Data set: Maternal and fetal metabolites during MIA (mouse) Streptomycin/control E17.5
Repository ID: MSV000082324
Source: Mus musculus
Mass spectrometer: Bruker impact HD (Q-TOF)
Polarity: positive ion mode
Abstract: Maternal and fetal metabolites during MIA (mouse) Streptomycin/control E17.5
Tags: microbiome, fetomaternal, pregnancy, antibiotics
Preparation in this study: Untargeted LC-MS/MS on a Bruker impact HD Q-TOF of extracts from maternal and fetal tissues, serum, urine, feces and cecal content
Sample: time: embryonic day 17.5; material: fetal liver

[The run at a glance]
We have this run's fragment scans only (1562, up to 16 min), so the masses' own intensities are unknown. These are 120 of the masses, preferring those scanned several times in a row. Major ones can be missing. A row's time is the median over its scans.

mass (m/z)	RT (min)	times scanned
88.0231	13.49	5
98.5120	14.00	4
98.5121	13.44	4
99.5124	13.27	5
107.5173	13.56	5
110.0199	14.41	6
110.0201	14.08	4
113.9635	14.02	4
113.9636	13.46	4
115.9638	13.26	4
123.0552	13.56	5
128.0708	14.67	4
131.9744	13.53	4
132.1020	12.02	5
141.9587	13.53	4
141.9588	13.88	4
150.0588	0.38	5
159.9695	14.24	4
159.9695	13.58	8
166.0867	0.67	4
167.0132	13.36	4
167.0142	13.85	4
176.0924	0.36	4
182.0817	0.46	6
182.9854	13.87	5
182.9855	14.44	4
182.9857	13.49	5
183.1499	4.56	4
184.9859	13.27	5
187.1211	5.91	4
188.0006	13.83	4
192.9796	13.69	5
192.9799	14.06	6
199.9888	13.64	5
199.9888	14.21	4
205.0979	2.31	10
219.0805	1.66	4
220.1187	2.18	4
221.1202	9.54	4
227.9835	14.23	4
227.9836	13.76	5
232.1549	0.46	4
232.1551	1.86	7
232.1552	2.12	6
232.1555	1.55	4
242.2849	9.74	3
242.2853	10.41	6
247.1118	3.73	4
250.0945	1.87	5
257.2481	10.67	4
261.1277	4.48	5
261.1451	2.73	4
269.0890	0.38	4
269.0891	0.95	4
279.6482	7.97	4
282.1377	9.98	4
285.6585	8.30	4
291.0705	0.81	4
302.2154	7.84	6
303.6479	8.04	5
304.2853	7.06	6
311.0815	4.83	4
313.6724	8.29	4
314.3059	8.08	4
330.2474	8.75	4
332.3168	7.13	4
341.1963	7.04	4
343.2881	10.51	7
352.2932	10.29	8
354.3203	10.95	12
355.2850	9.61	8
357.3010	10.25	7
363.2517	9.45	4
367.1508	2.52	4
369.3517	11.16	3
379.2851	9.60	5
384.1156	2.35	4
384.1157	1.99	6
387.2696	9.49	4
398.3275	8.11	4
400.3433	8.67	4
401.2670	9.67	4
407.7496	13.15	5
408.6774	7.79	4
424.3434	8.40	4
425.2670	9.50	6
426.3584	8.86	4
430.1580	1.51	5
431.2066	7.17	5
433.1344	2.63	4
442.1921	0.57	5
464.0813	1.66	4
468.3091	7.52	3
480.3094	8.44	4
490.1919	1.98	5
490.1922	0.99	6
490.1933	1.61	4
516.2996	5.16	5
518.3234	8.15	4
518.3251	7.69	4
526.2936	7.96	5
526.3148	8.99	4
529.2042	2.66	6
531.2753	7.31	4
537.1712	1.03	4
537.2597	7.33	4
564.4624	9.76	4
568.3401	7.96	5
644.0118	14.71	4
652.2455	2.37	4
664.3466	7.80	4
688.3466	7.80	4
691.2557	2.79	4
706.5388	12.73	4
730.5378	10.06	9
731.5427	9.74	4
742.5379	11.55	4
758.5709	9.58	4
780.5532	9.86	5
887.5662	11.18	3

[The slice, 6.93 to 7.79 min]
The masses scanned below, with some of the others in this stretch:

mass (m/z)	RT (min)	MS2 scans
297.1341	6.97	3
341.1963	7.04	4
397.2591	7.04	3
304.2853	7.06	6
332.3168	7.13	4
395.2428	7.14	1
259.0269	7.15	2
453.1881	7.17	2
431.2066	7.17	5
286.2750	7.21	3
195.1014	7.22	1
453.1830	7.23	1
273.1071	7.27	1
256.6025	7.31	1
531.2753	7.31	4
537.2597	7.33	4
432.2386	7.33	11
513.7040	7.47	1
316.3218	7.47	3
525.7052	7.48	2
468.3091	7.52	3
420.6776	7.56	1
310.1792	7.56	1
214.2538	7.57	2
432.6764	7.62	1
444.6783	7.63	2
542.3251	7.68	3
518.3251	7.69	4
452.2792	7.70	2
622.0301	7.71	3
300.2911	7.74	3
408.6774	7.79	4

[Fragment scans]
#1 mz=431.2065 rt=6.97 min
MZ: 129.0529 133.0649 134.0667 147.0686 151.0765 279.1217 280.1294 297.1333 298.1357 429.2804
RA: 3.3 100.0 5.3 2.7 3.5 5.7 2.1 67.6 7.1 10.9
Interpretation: Tentative composition C24H31O7+. This scan alone may not settle the call.
Peaks: m/z 297.1333 C15H21O6+ | m/z 133.0649 C9H9O+

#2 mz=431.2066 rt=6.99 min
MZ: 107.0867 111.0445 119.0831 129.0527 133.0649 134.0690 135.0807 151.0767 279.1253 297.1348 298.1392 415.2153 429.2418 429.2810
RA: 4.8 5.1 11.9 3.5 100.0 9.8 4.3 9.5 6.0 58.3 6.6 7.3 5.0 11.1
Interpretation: Tentative composition C24H31O7+. This scan alone may not settle the call.
Peaks: m/z 297.1348 C15H21O6+ | m/z 135.0807 C9H11O+ | m/z 133.0649 C9H9O+ | m/z 111.0445 C6H7O2+ | m/z 107.0867 C8H11+

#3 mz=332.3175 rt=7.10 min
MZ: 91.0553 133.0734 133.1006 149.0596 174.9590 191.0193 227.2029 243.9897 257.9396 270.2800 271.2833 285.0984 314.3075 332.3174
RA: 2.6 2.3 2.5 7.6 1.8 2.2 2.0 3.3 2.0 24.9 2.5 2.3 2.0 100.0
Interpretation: Tentative composition C19H42NO3+. This scan alone may not settle the call.
Peaks: m/z 332.3174 precursor | m/z 314.3075 C19H40NO2+ | m/z 270.2800 C17H36NO+ | m/z 133.1006 C10H13+ | m/z 91.0553 C7H7+

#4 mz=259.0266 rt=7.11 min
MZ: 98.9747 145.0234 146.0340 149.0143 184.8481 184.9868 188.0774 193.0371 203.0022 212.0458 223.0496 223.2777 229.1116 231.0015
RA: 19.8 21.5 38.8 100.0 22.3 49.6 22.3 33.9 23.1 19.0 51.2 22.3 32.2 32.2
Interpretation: Likely metal adduct ion. This scan alone may not settle the call.

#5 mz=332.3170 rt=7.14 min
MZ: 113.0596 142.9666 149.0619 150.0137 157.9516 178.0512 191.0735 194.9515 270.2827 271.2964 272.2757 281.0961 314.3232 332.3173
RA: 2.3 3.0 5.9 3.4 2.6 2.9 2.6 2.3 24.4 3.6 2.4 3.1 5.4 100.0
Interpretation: Tentative composition C19H42NO3+. This scan alone may not settle the call.

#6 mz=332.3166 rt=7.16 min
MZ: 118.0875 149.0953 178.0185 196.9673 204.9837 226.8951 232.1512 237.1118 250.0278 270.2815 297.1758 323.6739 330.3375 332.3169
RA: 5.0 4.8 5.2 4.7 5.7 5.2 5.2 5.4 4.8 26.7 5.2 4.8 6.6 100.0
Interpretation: Tentative composition C19H42NO3+. This scan alone may not settle the call.

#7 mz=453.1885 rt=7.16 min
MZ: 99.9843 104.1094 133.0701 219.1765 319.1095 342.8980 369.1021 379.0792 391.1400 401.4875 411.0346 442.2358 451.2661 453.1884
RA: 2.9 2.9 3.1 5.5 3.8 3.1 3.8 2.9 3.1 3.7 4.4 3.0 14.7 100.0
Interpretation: Tentative composition C24H30NaO7+.

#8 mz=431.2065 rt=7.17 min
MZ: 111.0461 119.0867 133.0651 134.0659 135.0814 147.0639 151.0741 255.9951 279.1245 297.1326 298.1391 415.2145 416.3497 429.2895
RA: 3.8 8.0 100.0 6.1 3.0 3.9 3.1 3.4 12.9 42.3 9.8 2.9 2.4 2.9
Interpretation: Tentative composition C24H31O7+. This scan alone may not settle the call.
Peaks: m/z 297.1326 C15H21O6+ | m/z 279.1245 C15H19O5+ | m/z 133.0651 C9H9O+ | m/z 119.0867 C9H11+

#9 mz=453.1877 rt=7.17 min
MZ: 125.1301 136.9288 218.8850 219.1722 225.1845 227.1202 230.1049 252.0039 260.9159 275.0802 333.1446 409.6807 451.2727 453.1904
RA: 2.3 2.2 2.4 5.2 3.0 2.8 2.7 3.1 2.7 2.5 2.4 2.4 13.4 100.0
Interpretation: Tentative composition C24H30NaO7+. This ion alone may not settle the call.

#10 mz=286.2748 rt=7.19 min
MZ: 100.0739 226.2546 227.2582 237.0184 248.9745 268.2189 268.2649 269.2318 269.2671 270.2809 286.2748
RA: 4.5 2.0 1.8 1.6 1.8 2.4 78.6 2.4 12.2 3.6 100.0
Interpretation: Ion C17H36NO2+, likely [M+H]+ of C17H35NO2; structure open. This scan alone may not settle the call.
Peaks: m/z 286.2748 precursor | m/z 268.2649 C17H34NO+

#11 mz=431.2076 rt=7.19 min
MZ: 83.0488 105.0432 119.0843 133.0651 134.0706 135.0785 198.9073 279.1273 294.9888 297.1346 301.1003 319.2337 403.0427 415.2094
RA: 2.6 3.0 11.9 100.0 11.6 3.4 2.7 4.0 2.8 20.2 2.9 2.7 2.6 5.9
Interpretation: Tentative composition C24H31O7+. This scan alone may not settle the call.
Peaks: m/z 297.1346 C15H21O6+ | m/z 133.0651 C9H9O+

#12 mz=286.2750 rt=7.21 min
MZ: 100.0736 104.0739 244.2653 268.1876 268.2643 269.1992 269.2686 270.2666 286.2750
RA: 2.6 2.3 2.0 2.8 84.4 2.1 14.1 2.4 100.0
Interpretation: Ion C17H36NO2+, likely [M+H]+ of C17H35NO2; structure open. This scan alone may not settle the call.
Peaks: m/z 286.2750 precursor | m/z 268.2643 C17H34NO+

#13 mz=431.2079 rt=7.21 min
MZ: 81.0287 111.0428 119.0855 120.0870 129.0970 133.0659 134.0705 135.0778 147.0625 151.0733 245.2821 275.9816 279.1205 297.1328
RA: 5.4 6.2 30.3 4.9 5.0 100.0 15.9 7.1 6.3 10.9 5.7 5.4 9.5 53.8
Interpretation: Tentative composition C24H31O7+. This scan alone may not settle the call.
Peaks: m/z 297.1328 C15H21O6+ | m/z 133.0659 C9H9O+ | m/z 119.0855 C9H11+

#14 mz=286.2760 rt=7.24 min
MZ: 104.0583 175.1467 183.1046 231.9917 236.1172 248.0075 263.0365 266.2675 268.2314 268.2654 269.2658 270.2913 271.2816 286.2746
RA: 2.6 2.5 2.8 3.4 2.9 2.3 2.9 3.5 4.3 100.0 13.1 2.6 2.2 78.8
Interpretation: The ion is C17H36NO2+. This scan alone may not settle the call.
Peaks: m/z 286.2746 precursor | m/z 268.2654 C17H34NO+

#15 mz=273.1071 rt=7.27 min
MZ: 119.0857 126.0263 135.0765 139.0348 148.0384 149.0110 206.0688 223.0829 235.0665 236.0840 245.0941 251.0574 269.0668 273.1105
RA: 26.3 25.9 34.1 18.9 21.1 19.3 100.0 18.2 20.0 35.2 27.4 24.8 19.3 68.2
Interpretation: Small ions: 119.0857 C9H11+. No formula scored well. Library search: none.

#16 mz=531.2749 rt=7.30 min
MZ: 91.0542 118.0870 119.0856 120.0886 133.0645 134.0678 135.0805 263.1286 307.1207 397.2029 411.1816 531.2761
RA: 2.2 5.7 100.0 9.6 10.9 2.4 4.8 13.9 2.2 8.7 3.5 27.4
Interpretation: Small ions: 119.0856 C9H11+, 118.0870 C5H12NO2+. No formula scored well. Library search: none.

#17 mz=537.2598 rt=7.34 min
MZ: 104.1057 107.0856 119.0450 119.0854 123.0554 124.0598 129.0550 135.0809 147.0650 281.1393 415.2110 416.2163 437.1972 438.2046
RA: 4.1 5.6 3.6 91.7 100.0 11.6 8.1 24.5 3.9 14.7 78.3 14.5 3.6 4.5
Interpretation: Small ions: 135.0809 C9H11O+, 129.0550 C6H9O3+, 119.0854 C9H11+, 107.0856 C8H11+. No formula scored well. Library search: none.

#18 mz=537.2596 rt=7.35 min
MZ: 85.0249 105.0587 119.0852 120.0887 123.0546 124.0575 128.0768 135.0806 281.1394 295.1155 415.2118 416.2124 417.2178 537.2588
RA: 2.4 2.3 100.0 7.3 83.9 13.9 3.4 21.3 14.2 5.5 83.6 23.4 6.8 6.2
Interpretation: Small ions: 135.0806 C9H11O+, 119.0852 C9H11+. No formula scored well. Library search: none.

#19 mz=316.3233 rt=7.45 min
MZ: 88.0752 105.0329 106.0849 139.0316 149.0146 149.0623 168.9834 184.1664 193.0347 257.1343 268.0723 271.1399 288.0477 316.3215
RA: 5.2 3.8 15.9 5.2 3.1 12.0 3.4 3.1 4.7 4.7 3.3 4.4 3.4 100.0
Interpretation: Small ions: 88.0752 C4H10NO+. No formula scored well. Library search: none.

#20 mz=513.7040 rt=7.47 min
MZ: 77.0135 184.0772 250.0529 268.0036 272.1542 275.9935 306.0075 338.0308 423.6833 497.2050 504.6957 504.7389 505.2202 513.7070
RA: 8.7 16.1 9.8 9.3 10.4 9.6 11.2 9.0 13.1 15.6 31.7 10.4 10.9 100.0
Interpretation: No formula scored well. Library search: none.

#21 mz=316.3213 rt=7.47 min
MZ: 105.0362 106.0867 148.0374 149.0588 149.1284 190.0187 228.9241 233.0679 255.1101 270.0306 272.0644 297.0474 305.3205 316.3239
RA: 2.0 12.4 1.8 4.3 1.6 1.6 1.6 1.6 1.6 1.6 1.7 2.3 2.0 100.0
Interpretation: Small ions: 106.0867 C4H12NO2+. No formula scored well. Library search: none.

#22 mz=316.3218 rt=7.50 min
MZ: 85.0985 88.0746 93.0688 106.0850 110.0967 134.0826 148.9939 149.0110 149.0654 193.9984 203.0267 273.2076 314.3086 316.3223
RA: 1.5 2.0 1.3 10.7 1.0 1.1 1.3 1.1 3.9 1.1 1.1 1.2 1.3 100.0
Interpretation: Tentative composition C19H42NO2+.

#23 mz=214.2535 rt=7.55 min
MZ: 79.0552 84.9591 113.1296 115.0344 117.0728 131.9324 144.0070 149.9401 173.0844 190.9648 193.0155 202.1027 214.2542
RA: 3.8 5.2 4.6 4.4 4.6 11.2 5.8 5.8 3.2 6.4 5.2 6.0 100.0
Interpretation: Tentative composition C14H32N+. This scan alone may not settle the call.

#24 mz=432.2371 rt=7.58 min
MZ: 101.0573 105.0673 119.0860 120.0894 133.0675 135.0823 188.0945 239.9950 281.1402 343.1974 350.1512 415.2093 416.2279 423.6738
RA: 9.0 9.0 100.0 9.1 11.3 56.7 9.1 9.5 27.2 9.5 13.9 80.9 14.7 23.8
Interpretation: Tentative composition C23H31N5NaO2+.

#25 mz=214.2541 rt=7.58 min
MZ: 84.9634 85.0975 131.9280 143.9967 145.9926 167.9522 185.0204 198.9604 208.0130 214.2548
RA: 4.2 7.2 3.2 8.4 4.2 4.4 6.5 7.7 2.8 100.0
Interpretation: Tentative composition C14H32N+. This scan alone may not settle the call.

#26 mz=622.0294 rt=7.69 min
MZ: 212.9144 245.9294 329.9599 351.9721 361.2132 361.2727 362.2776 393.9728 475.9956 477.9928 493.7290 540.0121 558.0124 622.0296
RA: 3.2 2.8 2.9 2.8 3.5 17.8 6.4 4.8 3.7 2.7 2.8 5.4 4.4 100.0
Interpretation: Mass differences fit CH2O2 + H2O to 558.0124. No formula scored well. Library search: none.

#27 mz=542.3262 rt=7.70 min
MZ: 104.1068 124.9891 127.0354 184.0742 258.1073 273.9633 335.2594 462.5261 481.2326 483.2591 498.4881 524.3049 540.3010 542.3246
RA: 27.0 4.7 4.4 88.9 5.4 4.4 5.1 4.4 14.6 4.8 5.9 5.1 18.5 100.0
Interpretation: Tentatively the lipid LPC 20:5 (C28H48NO7P, [M+H]+).
Peaks: m/z 542.3246 precursor | m/z 335.2594 C21H35O3+ | m/z 184.0742 C5H15NO4P+ | m/z 104.1068 C5H14NO+

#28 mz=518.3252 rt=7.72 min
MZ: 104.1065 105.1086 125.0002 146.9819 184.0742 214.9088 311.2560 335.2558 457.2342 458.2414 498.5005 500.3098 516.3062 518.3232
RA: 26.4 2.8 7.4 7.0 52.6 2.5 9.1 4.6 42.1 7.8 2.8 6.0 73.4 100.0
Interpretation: The ion is C26H49NO7P+. This scan alone may not settle the call.

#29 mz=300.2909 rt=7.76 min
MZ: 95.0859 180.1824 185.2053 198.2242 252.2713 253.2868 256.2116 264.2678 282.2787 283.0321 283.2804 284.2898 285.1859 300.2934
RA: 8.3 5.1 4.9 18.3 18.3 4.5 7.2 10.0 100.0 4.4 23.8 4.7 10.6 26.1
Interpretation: The ion is C18H38NO2+.
Peaks: m/z 300.2934 precursor | m/z 282.2787 C18H36NO+ | m/z 95.0859 C7H11+

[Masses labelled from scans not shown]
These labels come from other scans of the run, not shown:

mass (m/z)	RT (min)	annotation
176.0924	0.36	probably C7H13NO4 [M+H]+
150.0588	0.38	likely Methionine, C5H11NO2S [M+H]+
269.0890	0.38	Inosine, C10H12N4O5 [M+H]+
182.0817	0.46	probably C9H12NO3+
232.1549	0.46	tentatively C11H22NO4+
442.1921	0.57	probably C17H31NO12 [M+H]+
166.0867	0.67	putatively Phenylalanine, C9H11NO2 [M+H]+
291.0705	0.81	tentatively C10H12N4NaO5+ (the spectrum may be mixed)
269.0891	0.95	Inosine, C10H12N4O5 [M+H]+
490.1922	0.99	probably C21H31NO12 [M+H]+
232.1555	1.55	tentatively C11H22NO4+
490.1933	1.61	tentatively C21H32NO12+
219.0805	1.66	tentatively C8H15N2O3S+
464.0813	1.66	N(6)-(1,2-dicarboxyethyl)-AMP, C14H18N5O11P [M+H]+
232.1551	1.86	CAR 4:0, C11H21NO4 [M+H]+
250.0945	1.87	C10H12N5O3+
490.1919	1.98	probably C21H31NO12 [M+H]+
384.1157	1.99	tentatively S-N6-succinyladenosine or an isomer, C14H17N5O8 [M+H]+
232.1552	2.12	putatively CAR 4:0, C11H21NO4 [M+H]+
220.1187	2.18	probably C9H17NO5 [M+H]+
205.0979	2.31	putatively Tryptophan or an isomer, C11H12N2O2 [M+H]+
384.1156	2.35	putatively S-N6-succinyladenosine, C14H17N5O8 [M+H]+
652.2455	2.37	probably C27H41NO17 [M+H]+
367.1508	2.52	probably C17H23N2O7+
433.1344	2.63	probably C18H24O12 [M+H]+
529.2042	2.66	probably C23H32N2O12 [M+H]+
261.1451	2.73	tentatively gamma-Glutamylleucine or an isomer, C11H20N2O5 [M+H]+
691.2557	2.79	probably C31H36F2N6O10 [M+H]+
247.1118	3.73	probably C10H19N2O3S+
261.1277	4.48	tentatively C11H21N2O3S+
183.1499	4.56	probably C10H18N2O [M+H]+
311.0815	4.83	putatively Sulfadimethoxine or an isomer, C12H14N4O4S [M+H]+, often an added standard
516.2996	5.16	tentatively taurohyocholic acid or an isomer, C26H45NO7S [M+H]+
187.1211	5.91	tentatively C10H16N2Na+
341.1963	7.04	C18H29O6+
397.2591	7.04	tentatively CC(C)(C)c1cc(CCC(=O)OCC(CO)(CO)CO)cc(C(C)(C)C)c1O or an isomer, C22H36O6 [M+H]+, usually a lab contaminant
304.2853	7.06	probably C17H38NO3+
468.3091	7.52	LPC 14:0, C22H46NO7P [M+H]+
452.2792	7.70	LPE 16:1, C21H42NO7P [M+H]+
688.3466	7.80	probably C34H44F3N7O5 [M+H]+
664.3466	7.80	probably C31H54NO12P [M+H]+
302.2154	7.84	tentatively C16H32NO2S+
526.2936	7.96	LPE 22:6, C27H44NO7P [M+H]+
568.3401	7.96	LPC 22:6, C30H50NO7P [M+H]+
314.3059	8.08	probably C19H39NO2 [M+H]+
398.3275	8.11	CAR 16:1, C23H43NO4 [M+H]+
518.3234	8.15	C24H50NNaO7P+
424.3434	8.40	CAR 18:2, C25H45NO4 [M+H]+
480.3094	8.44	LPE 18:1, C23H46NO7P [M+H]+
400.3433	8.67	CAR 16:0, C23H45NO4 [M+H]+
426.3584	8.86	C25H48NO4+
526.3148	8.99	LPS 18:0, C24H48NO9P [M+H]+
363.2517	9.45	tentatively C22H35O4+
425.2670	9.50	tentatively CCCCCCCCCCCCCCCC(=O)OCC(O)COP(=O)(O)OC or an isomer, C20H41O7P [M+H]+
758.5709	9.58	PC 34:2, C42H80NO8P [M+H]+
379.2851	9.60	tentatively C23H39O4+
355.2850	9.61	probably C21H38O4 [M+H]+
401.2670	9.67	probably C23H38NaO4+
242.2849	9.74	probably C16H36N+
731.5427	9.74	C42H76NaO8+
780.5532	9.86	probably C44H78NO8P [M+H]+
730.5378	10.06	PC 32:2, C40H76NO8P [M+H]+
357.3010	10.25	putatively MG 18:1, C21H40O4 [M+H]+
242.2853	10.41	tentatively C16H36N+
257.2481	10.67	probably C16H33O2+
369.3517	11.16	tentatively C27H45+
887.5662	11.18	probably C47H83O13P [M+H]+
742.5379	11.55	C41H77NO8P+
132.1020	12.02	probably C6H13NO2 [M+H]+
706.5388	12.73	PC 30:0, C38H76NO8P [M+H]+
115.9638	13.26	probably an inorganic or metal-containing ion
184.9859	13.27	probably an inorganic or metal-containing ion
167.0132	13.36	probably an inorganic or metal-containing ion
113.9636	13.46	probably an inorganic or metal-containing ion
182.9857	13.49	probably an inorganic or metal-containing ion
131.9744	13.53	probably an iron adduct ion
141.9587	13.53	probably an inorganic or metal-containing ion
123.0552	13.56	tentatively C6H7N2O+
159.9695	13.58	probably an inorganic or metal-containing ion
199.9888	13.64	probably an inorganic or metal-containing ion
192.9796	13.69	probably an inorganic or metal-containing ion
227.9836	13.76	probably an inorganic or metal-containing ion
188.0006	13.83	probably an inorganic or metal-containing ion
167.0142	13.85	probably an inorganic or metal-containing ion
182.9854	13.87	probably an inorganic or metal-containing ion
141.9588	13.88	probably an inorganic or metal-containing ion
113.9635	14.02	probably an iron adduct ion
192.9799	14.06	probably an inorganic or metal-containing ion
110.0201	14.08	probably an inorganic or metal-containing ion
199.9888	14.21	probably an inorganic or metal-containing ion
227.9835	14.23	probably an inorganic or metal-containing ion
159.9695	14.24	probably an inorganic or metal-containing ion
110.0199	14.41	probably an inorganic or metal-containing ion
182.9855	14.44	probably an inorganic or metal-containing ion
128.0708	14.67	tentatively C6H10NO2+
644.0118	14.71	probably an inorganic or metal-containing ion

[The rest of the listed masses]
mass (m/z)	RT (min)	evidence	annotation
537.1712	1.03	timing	probably [2M+H]+ of the molecule that gives 269.0891 (Inosine)
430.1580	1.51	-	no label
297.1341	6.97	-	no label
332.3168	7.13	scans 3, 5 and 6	tentatively C19H42NO3+
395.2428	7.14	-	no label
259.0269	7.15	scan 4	probably a metal adduct ion
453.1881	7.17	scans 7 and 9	tentatively C24H30NaO7+
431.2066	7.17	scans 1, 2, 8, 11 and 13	tentatively C24H31O7+
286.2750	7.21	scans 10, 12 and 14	probably C17H35NO2 [M+H]+
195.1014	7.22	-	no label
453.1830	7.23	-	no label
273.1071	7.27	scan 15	no label
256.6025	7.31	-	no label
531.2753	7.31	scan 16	no label
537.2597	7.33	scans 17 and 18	no label
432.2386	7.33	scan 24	tentatively C23H31N5NaO2+
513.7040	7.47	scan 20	no label
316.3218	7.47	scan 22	tentatively C19H42NO2+
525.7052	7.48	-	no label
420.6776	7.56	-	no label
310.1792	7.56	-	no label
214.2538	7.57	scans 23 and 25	tentatively C14H32N+
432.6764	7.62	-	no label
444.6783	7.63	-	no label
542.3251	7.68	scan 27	tentatively LPC 20:5, C28H48NO7P [M+H]+
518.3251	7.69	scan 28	probably C26H49NO7P+
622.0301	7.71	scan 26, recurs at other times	no label (perhaps background, or a peak's tail)
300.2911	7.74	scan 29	C18H38NO2+
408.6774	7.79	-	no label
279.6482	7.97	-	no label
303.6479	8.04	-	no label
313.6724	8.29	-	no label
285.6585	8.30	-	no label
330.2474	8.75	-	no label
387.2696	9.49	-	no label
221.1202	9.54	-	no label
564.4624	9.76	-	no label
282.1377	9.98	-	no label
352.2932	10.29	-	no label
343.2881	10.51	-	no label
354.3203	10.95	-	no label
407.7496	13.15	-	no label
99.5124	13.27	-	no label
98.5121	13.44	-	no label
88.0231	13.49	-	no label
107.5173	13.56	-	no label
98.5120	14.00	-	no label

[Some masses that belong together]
- At 0.95 min, 2 masses probably come from one molecule, Inosine (C10H12N4O5): 269.0891 [M+H]+ and 537.1712 [2M+H]+.